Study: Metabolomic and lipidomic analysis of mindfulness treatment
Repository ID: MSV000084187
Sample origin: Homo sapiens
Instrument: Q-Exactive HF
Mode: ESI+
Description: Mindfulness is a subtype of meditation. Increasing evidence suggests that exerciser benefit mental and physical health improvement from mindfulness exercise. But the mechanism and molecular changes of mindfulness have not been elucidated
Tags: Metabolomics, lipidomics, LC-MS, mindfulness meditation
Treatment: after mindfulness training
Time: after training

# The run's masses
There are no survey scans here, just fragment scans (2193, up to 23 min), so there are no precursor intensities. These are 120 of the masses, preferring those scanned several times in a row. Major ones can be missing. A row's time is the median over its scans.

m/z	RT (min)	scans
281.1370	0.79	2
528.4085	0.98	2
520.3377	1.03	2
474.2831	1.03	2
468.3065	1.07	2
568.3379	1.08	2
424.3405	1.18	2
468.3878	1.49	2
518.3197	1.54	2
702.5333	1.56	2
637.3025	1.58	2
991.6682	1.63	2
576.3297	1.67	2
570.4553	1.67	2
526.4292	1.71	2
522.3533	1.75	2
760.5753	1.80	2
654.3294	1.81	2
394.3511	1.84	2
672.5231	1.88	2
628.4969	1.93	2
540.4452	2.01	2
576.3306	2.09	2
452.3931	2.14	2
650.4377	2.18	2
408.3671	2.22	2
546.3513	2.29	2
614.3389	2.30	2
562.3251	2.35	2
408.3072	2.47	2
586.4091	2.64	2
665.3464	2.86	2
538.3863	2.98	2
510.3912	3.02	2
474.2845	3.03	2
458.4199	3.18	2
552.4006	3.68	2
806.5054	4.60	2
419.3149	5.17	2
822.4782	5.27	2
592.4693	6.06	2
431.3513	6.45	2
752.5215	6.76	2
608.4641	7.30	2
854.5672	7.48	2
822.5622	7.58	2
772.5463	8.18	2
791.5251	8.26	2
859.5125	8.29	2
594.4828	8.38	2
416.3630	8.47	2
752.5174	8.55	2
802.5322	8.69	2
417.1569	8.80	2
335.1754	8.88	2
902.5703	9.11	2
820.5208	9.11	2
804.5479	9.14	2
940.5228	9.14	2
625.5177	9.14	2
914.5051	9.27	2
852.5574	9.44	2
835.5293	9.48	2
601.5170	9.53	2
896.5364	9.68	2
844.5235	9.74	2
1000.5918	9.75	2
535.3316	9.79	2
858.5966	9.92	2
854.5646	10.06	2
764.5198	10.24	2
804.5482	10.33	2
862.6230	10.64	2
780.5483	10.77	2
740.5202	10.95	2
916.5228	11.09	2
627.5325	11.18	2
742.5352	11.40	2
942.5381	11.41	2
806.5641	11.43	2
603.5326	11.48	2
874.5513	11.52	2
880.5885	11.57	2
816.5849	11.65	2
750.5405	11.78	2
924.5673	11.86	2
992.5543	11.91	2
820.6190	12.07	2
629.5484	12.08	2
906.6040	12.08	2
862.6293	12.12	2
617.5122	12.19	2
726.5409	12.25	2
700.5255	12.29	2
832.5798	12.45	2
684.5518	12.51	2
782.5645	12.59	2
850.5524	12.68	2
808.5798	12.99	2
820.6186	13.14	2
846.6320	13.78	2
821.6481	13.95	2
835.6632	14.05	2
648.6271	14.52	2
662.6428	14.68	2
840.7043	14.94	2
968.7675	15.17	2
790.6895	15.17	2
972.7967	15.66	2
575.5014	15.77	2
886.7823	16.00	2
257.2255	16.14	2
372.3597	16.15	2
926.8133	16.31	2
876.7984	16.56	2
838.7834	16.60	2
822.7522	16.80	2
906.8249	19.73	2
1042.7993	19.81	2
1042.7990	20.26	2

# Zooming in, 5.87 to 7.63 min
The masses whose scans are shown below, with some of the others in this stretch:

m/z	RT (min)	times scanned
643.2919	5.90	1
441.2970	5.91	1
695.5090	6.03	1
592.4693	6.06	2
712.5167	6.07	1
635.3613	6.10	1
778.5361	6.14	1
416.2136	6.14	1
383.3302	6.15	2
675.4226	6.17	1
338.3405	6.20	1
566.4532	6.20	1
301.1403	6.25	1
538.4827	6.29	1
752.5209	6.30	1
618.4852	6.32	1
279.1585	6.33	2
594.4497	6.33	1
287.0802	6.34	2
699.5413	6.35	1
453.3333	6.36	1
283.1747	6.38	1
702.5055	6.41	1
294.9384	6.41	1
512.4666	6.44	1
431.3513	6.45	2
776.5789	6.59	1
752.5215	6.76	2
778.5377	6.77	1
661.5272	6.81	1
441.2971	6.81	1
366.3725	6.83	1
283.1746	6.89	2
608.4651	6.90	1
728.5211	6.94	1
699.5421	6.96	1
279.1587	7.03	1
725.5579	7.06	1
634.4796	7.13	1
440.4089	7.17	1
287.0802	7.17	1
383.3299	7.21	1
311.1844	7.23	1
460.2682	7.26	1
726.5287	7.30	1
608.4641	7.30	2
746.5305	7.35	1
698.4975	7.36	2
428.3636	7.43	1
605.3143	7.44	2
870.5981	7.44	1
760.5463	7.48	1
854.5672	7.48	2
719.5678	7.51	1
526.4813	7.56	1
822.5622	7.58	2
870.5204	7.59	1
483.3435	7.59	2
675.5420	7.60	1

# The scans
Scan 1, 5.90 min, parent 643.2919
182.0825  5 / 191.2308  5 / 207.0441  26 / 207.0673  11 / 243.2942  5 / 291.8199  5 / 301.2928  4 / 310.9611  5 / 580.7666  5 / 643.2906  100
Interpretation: C33H50NaO7P2+; most likely C33H50O7P2 as [M+Na]+. No structure assigned. This ion alone may not settle the call.

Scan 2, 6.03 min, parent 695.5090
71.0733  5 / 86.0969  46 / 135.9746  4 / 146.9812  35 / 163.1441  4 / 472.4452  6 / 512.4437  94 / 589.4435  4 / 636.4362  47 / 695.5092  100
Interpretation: C37H73N2NaO6P+; most likely C37H73N2O6P as [M+Na]+. No structure assigned.
Annotated peaks: 695.5092: C37H73N2NaO6P+ precursor; 636.4362: C34H64NNaO6P+ (C3H9N lost); 512.4437: C32H59NNaO2+; 163.1441: C7H19N2O2+; 146.9812: C2H5NaO4P+; 86.0969: C5H12N+

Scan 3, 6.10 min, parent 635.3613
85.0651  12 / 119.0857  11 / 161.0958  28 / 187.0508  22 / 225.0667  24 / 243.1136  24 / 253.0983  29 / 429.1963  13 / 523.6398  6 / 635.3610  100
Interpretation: Low-mass fragments fit 119.0857 C9H11+, 85.0651 C5H9O+.

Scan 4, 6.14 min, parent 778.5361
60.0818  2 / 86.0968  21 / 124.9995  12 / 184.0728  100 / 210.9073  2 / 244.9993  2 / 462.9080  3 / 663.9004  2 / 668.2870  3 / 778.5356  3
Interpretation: Level 3: PC 36:6 | C44H76NO8P | [M+H]+.
Annotated peaks: 778.5356: C44H77NO8P+ precursor; 184.0728: C5H15NO4P+; 124.9995: C2H6O4P+; 86.0968: C5H12N+

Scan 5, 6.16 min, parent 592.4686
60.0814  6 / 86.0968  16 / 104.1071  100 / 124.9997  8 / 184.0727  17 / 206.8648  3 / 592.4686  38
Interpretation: [M+H]+ of LPC O-24:1, C32H66NO6P.
Annotated peaks: 592.4686: C32H67NO6P+ precursor; 184.0727: C5H15NO4P+; 124.9997: C2H6O4P+; 104.1071: C5H14NO+; 86.0968: C5H12N+; 60.0814: C3H10N+

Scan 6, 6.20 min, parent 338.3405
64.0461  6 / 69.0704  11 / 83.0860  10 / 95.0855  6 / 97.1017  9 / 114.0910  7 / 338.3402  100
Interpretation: C22H44NO+; most likely C22H43NO as [M+H]+. No structure assigned.
Annotated peaks: 338.3402: C22H44NO+ precursor; 114.0910: C6H12NO+; 97.1017: C7H13+; 95.0855: C7H11+; 83.0860: C6H11+; 69.0704: C5H9+

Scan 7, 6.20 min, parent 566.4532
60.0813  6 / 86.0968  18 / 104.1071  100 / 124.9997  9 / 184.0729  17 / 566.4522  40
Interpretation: The ion is C30H65NO6P+.
Annotated peaks: 566.4522: C30H65NO6P+ precursor; 184.0729: C5H15NO4P+; 124.9997: C2H6O4P+; 104.1071: C5H14NO+; 86.0968: C5H12N+; 60.0813: C3H10N+

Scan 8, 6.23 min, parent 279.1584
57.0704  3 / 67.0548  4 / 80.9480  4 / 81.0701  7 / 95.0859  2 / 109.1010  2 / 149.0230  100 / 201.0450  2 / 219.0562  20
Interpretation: C16H23O4+; most likely C16H22O4 as [M+H]+. No structure assigned.
Annotated peaks: 149.0230: C8H5O3+; 81.0701: C6H9+

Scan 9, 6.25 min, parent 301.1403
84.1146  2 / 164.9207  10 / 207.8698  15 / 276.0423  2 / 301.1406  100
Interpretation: The ion is C16H22NaO4+. A better scan would help confirm this.

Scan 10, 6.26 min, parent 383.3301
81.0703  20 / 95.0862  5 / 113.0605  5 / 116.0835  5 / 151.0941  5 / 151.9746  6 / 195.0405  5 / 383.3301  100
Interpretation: Tentative composition C27H43O+.

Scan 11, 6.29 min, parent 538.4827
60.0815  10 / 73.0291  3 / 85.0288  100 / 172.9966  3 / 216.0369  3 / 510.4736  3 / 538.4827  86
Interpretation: The ion is C33H64NO4+. Class: Fatty Acyls.
Annotated peaks: 538.4827: C33H64NO4+ precursor; 85.0288: C4H5O2+; 60.0815: C3H10N+

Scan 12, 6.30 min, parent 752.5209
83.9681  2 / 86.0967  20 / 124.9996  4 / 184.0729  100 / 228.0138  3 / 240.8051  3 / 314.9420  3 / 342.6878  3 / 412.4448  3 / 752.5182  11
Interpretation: [M+H]+ of PC 34:5, C42H74NO8P (rule-based lipid annotation).
Annotated peaks: 752.5182: C42H75NO8P+ precursor; 184.0729: C5H15NO4P+; 86.0967: C5H12N+

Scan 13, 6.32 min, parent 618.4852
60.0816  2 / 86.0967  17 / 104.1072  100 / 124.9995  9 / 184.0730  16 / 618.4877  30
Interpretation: The ion is C34H69NO6P+.
Annotated peaks: 618.4877: C34H69NO6P+ precursor; 184.0730: C5H15NO4P+; 124.9995: C2H6O4P+; 104.1072: C5H14NO+; 86.0967: C5H12N+

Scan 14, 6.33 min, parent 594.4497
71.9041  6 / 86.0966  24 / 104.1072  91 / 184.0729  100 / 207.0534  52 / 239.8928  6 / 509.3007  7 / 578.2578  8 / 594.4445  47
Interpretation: LPC 23:0, C31H64NO7P, [M+H]+; lysophosphatidylcholine by its class-specific fragments.
Annotated peaks: 594.4445: C31H65NO7P+ precursor; 184.0729: C5H15NO4P+; 104.1072: C5H14NO+; 86.0966: C5H12N+

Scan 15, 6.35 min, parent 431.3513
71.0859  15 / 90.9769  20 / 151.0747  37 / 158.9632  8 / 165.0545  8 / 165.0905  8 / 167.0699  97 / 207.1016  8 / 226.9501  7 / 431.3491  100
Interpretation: Low-mass fragments fit 71.0859 C5H11+.

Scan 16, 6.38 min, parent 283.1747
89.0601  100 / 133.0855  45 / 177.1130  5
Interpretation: [M+H]+ of C12H26O7; probably Hexaethylene glycol, OCCOCCOCCOCCOCCOCCO or a near isomer.
Ranked candidates for C12H26O7 [M+H]+: 0.47 Hexaethylene glycol, OCCOCCOCCOCCOCCOCCO; 0.53 something else
Annotated peaks: 177.1130: C8H17O4+; 133.0855: C6H13O3+; 89.0601: C4H9O2+

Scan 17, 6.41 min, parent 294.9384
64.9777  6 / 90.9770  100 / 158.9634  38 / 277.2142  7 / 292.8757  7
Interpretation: Reads as salt cluster ion.

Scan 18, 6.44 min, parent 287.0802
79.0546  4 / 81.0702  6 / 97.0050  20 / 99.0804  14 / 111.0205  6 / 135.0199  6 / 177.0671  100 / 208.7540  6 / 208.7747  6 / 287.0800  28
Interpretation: Tentatively CCC1(COP(C)(=O)OC)COP(C)(=O)OC1 or a related isomer (C9H20O6P2, [M+H]+). Class: Organooxygen compounds.
Ranked candidates for C9H20O6P2 [M+H]+: 0.48 CCC1(COP(C)(=O)OC)COP(C)(=O)OC1; 0.52 something else
Annotated peaks: 287.0800: C9H21O6P2+ precursor; 177.0671: C7H14O3P+; 135.0199: C4H8O3P+; 111.0205: C2H8O3P+; 99.0804: C6H11O+; 97.0050: CH6O3P+; 81.0702: C6H9+

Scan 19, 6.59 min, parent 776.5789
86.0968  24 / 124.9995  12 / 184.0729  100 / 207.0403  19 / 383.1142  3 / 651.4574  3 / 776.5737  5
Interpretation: C42H83NO9P+; most likely C42H82NO9P as [M+H]+. No structure assigned.
Annotated peaks: 776.5737: C42H83NO9P+ precursor; 184.0729: C5H15NO4P+; 124.9995: C2H6O4P+; 86.0968: C5H12N+

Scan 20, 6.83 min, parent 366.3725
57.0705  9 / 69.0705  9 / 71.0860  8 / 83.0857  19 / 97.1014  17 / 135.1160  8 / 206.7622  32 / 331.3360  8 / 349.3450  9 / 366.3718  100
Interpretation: Tentative composition C24H48NO+.
Annotated peaks: 366.3718: C24H48NO+ precursor; 331.3360: C24H43+ (H2O + NH3 lost); 135.1160: C10H15+; 97.1014: C7H13+; 83.0857: C6H11+; 71.0860: C5H11+; 69.0705: C5H9+; 57.0705: C4H9+

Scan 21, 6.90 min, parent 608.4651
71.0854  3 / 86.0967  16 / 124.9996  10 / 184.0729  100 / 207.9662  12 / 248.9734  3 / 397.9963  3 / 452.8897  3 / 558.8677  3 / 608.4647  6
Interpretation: C32H67NO7P+; most likely C32H66NO7P as [M+H]+. No structure assigned.
Annotated peaks: 608.4647: C32H67NO7P+ precursor; 184.0729: C5H15NO4P+; 124.9996: C2H6O4P+; 86.0967: C5H12N+

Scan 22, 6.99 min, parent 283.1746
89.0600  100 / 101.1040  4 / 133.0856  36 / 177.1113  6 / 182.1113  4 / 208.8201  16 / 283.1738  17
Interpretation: [M+H]+ of C12H26O7; probably Hexaethylene glycol, OCCOCCOCCOCCOCCOCCO or a near isomer.
Ranked candidates for C12H26O7 [M+H]+: 0.46 Hexaethylene glycol, OCCOCCOCCOCCOCCOCCO; 0.54 something else
Annotated peaks: 283.1738: C12H27O7+ precursor; 177.1113: C8H17O4+; 133.0856: C6H13O3+; 89.0600: C4H9O2+

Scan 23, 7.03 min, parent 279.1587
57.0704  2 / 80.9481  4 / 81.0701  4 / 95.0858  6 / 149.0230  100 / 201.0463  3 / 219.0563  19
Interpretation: Tentatively Dibutyl phthalate, CCCCOC(=O)c1ccccc1C(=O)OCCCC or a related isomer (C16H22O4, [M+H]+). Class: Benzene and substituted derivatives. A better scan would help confirm this.
Annotated peaks: 149.0230: C8H5O3+; 95.0858: C7H11+

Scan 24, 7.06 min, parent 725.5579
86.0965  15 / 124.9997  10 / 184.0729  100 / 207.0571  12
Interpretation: Probably SM 36:4;O2, C41H77N2O6P, as [M+H]+.
Annotated peaks: 184.0729: C5H15NO4P+; 124.9997: C2H6O4P+; 86.0965: C5H12N+

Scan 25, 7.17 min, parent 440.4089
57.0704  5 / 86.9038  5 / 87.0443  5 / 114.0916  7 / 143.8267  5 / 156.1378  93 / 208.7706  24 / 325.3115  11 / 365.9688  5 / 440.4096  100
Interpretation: C27H54NO3+; most likely C27H53NO3 as [M+H]+. No structure assigned.
Annotated peaks: 440.4096: C27H54NO3+ precursor; 325.3115: C21H41O2+; 156.1378: C9H18NO+; 114.0916: C6H12NO+; 87.0443: C4H7O2+; 57.0704: C4H9+

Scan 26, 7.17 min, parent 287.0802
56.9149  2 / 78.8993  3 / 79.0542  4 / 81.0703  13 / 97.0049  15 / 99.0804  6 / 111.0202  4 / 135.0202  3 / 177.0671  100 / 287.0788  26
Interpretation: Tentatively CCC1(COP(C)(=O)OC)COP(C)(=O)OC1 or a related isomer (C9H20O6P2, [M+H]+).
Ranked candidates for C9H20O6P2 [M+H]+: 0.48 CCC1(COP(C)(=O)OC)COP(C)(=O)OC1; 0.52 something else
Annotated peaks: 287.0788: C9H21O6P2+ precursor; 177.0671: C7H14O3P+; 111.0202: C2H8O3P+; 99.0804: C6H11O+; 97.0049: CH6O3P+; 81.0703: C6H9+; 79.0542: C6H7+

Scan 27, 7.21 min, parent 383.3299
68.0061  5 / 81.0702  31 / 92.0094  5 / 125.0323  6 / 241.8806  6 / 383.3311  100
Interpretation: C27H43O+; most likely C27H42O as [M+H]+. No structure assigned.
Ranked candidates for C27H42O [M+H]+: 0.40 3,5-cholestadien-7-one, CC(C)CCCC(C)C1CCC2C3C(=O)C=C4C=CCCC4(C)C3CCC12C; 0.03 CC(C)CCCC(C)C1CCC2C3CC(=O)C4=CC=CCC4(C)C3CCC12C; 0.57 something else
Annotated peaks: 383.3311: C27H43O+ precursor; 81.0702: C6H9+

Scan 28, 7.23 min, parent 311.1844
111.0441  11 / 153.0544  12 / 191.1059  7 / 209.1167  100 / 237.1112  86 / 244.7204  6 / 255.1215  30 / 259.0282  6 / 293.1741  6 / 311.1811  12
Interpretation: C17H27O5+; most likely C17H26O5 as [M+H]+. No structure assigned.
Annotated peaks: 293.1741: C17H25O4+ (H2O lost); 209.1167: C12H17O3+; 191.1059: C12H15O2+; 153.0544: C8H9O3+; 111.0441: C6H7O2+

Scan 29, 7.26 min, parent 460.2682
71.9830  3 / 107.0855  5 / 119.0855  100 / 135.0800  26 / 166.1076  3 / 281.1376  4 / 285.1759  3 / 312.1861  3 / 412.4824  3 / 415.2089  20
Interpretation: Tentative composition C26H38NO6+. A better scan would help confirm this.
Annotated peaks: 135.0800: C9H11O+; 119.0855: C9H11+; 107.0855: C8H11+

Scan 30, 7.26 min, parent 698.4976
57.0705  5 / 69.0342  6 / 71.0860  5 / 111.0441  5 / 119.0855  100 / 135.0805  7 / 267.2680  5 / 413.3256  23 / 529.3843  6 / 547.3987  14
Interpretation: Tentative composition C42H68NO7+.
Ranked candidates for C42H64O7 [M+NH4]+: 0.33 CCCCCCCCCCCCCCCCCC(=O)OCC(O)C1OC(c2ccc(C)c(C)c2)OC2COC(c3ccc(C)c(C)c3)OC21; 0.67 something else
Annotated peaks: 547.3987: C33H55O6+; 413.3256: C24H45O5+; 267.2680: C18H35O+; 135.0805: C9H11O+; 119.0855: C9H11+; 111.0441: C6H7O2+; 71.0860: C5H11+; 69.0342: C4H5O+; 57.0705: C4H9+

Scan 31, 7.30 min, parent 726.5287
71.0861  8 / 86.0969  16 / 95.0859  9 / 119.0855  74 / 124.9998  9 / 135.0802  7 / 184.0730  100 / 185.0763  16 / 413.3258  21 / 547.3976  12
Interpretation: Low-mass fragments fit 119.0855 C9H11+, 95.0859 C7H11+, 86.0969 C5H12N+, 71.0861 C5H11+.

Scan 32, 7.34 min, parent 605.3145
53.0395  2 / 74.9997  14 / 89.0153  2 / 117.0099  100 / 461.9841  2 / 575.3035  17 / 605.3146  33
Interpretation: Tentative composition C33H51O6P2+. A better scan would help confirm this.
Ranked candidates for C33H50O6P2 [M+H]+: 0.29 Bis (2,4-di-tert-butylphenyl) pentaerythritol diphosphite, CC(C)(C)c1ccc(OP2OCC3(CO2)COP(Oc2ccc(C(C)(C)C)cc2C(C)(C)C)OC3)c(C(C)(C)C)c1; 0.03 CC(C)(C)c1cccc(C(C)(C)C)c1OP1OCC2(CO1)COP(Oc1c(C(C)(C)C)cccc1C(C)(C)C)OC2; 0.68 something else
Annotated peaks: 605.3146: C33H51O6P2+ precursor; 575.3035: C32H49O5P2+ (CH2O lost)

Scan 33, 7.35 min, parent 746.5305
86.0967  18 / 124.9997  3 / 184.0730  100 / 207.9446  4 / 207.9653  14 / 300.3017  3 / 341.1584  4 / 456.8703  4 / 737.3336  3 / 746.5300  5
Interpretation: A weak lead: PC 32:2;O, C40H76NO9P, [M+H]+.
Annotated peaks: 746.5300: C40H77NO9P+ precursor; 207.9653: C4H3NO7P+; 184.0730: C5H15NO4P+; 86.0967: C5H12N+

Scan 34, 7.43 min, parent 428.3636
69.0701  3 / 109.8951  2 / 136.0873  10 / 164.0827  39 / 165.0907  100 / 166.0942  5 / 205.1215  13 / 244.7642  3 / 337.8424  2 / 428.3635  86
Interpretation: Low-mass fragments fit 136.0873 C7H10N3+. Candidate ion formulas, none certain: C25H51NO2P+ 0.09.

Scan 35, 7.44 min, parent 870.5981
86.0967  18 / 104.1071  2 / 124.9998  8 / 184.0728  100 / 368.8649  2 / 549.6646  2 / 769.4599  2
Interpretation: Tentative composition C51H85NO8P+.
Annotated peaks: 184.0728: C5H15NO4P+; 124.9998: C2H6O4P+; 86.0967: C5H12N+

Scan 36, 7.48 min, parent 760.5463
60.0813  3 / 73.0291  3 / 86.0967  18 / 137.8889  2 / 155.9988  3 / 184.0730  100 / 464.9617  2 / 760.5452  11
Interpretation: C41H79NO9P+; most likely C41H78NO9P as [M+H]+. No structure assigned.
Annotated peaks: 760.5452: C41H79NO9P+ precursor; 184.0730: C5H15NO4P+; 86.0967: C5H12N+

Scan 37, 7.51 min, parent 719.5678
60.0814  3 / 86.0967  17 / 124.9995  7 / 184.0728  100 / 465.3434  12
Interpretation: C39H80N2O7P+; most likely C39H79N2O7P as [M+H]+. No structure assigned.
Annotated peaks: 184.0728: C5H15NO4P+; 124.9995: C2H6O4P+; 86.0967: C5H12N+

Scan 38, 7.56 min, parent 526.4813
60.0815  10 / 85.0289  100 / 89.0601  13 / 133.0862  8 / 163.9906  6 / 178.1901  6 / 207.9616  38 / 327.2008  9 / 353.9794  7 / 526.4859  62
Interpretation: The ion is C32H64NO4+.
Annotated peaks: 526.4859: C32H64NO4+ precursor; 85.0289: C4H5O2+; 60.0815: C3H10N+

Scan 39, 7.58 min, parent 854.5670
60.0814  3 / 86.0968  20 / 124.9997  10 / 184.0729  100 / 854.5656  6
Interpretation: Fragments are those of a phosphatidylcholine. Mass fits PC 42:10, C50H80NO8P, as [M+H]+.
Annotated peaks: 854.5656: C50H81NO8P+ precursor; 184.0729: C5H15NO4P+; 124.9997: C2H6O4P+; 86.0968: C5H12N+

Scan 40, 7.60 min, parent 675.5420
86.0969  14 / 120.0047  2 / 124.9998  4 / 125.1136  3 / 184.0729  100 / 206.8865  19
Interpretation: [M+H]+ of SM 32:1;O2, C37H75N2O6P (rule-based lipid annotation). Sum composition; the individual chains are not resolved.
Annotated peaks: 184.0729: C5H15NO4P+; 124.9998: C2H6O4P+; 86.0969: C5H12N+

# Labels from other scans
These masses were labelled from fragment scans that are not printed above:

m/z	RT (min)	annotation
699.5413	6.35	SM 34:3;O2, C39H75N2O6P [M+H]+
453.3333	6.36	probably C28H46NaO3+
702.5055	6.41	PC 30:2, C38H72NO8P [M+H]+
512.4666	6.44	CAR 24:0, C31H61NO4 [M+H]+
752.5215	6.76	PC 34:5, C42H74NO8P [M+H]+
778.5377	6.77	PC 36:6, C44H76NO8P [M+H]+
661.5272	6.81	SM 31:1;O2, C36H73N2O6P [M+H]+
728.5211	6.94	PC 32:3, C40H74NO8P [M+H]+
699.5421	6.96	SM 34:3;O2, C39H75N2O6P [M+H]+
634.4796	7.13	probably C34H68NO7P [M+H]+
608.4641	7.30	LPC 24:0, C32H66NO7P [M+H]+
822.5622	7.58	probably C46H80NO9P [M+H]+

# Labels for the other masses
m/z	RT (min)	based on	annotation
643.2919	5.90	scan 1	probably C33H50O7P2 [M+Na]+
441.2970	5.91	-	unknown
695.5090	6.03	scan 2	probably C37H73N2O6P [M+Na]+
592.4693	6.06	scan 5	LPC O-24:1, C32H66NO6P [M+H]+
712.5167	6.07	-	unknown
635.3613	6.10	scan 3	unknown
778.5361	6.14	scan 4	PC 36:6, C44H76NO8P [M+H]+
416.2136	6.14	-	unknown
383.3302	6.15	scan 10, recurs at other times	tentatively C27H43O+ (perhaps background, or a peak's tail)
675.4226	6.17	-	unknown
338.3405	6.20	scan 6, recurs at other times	probably C22H43NO [M+H]+ (perhaps background, or a peak's tail)
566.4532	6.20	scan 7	C30H65NO6P+
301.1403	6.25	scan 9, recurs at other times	probably C16H22NaO4+ (perhaps background, or a peak's tail)
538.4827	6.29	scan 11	C33H64NO4+
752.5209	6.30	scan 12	PC 34:5, C42H74NO8P [M+H]+
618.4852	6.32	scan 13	C34H69NO6P+
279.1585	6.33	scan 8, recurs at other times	probably C16H22O4 [M+H]+ (perhaps background, or a peak's tail)
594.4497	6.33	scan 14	LPC 23:0, C31H64NO7P [M+H]+
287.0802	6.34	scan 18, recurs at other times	tentatively CCC1(COP(C)(=O)OC)COP(C)(=O)OC1 or an isomer, C9H20O6P2 [M+H]+, usually a lab contaminant (perhaps background, or a peak's tail)
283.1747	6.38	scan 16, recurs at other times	likely Hexaethylene glycol or an isomer, C12H26O7 [M+H]+, usually a lab contaminant (perhaps background, or a peak's tail)
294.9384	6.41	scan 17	probably a salt cluster ion
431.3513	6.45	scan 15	unknown
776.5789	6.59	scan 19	probably C42H82NO9P [M+H]+
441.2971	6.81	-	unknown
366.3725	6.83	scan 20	tentatively C24H48NO+
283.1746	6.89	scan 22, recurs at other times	likely Hexaethylene glycol or an isomer, C12H26O7 [M+H]+, usually a lab contaminant (perhaps background, or a peak's tail)
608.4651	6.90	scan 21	probably C32H66NO7P [M+H]+
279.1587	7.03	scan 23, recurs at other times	tentatively Dibutyl phthalate or an isomer, C16H22O4 [M+H]+, usually a lab contaminant (perhaps background, or a peak's tail)
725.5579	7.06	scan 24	likely SM 36:4;O2, C41H77N2O6P [M+H]+
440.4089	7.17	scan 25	probably C27H53NO3 [M+H]+
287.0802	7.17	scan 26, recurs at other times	tentatively CCC1(COP(C)(=O)OC)COP(C)(=O)OC1 or an isomer, C9H20O6P2 [M+H]+, usually a lab contaminant (perhaps background, or a peak's tail)
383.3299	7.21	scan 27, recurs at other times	probably C27H42O [M+H]+ (perhaps background, or a peak's tail)
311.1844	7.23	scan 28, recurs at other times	probably C17H26O5 [M+H]+ (perhaps background, or a peak's tail)
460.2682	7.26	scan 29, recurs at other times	tentatively C26H38NO6+ (perhaps background, or a peak's tail)
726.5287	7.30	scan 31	unknown
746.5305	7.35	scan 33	tentatively PC 32:2;O, C40H76NO9P [M+H]+
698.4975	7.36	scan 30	tentatively C42H68NO7+
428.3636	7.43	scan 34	unknown
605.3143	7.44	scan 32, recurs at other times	tentatively C33H51O6P2+ (perhaps background, or a peak's tail)
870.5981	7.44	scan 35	tentatively C51H85NO8P+
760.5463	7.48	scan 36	probably C41H78NO9P [M+H]+
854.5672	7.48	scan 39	PC 42:10, C50H80NO8P [M+H]+
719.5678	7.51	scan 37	probably C39H79N2O7P [M+H]+
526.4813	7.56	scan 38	C32H64NO4+
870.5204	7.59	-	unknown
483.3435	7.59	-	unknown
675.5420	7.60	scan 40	SM 32:1;O2, C37H75N2O6P [M+H]+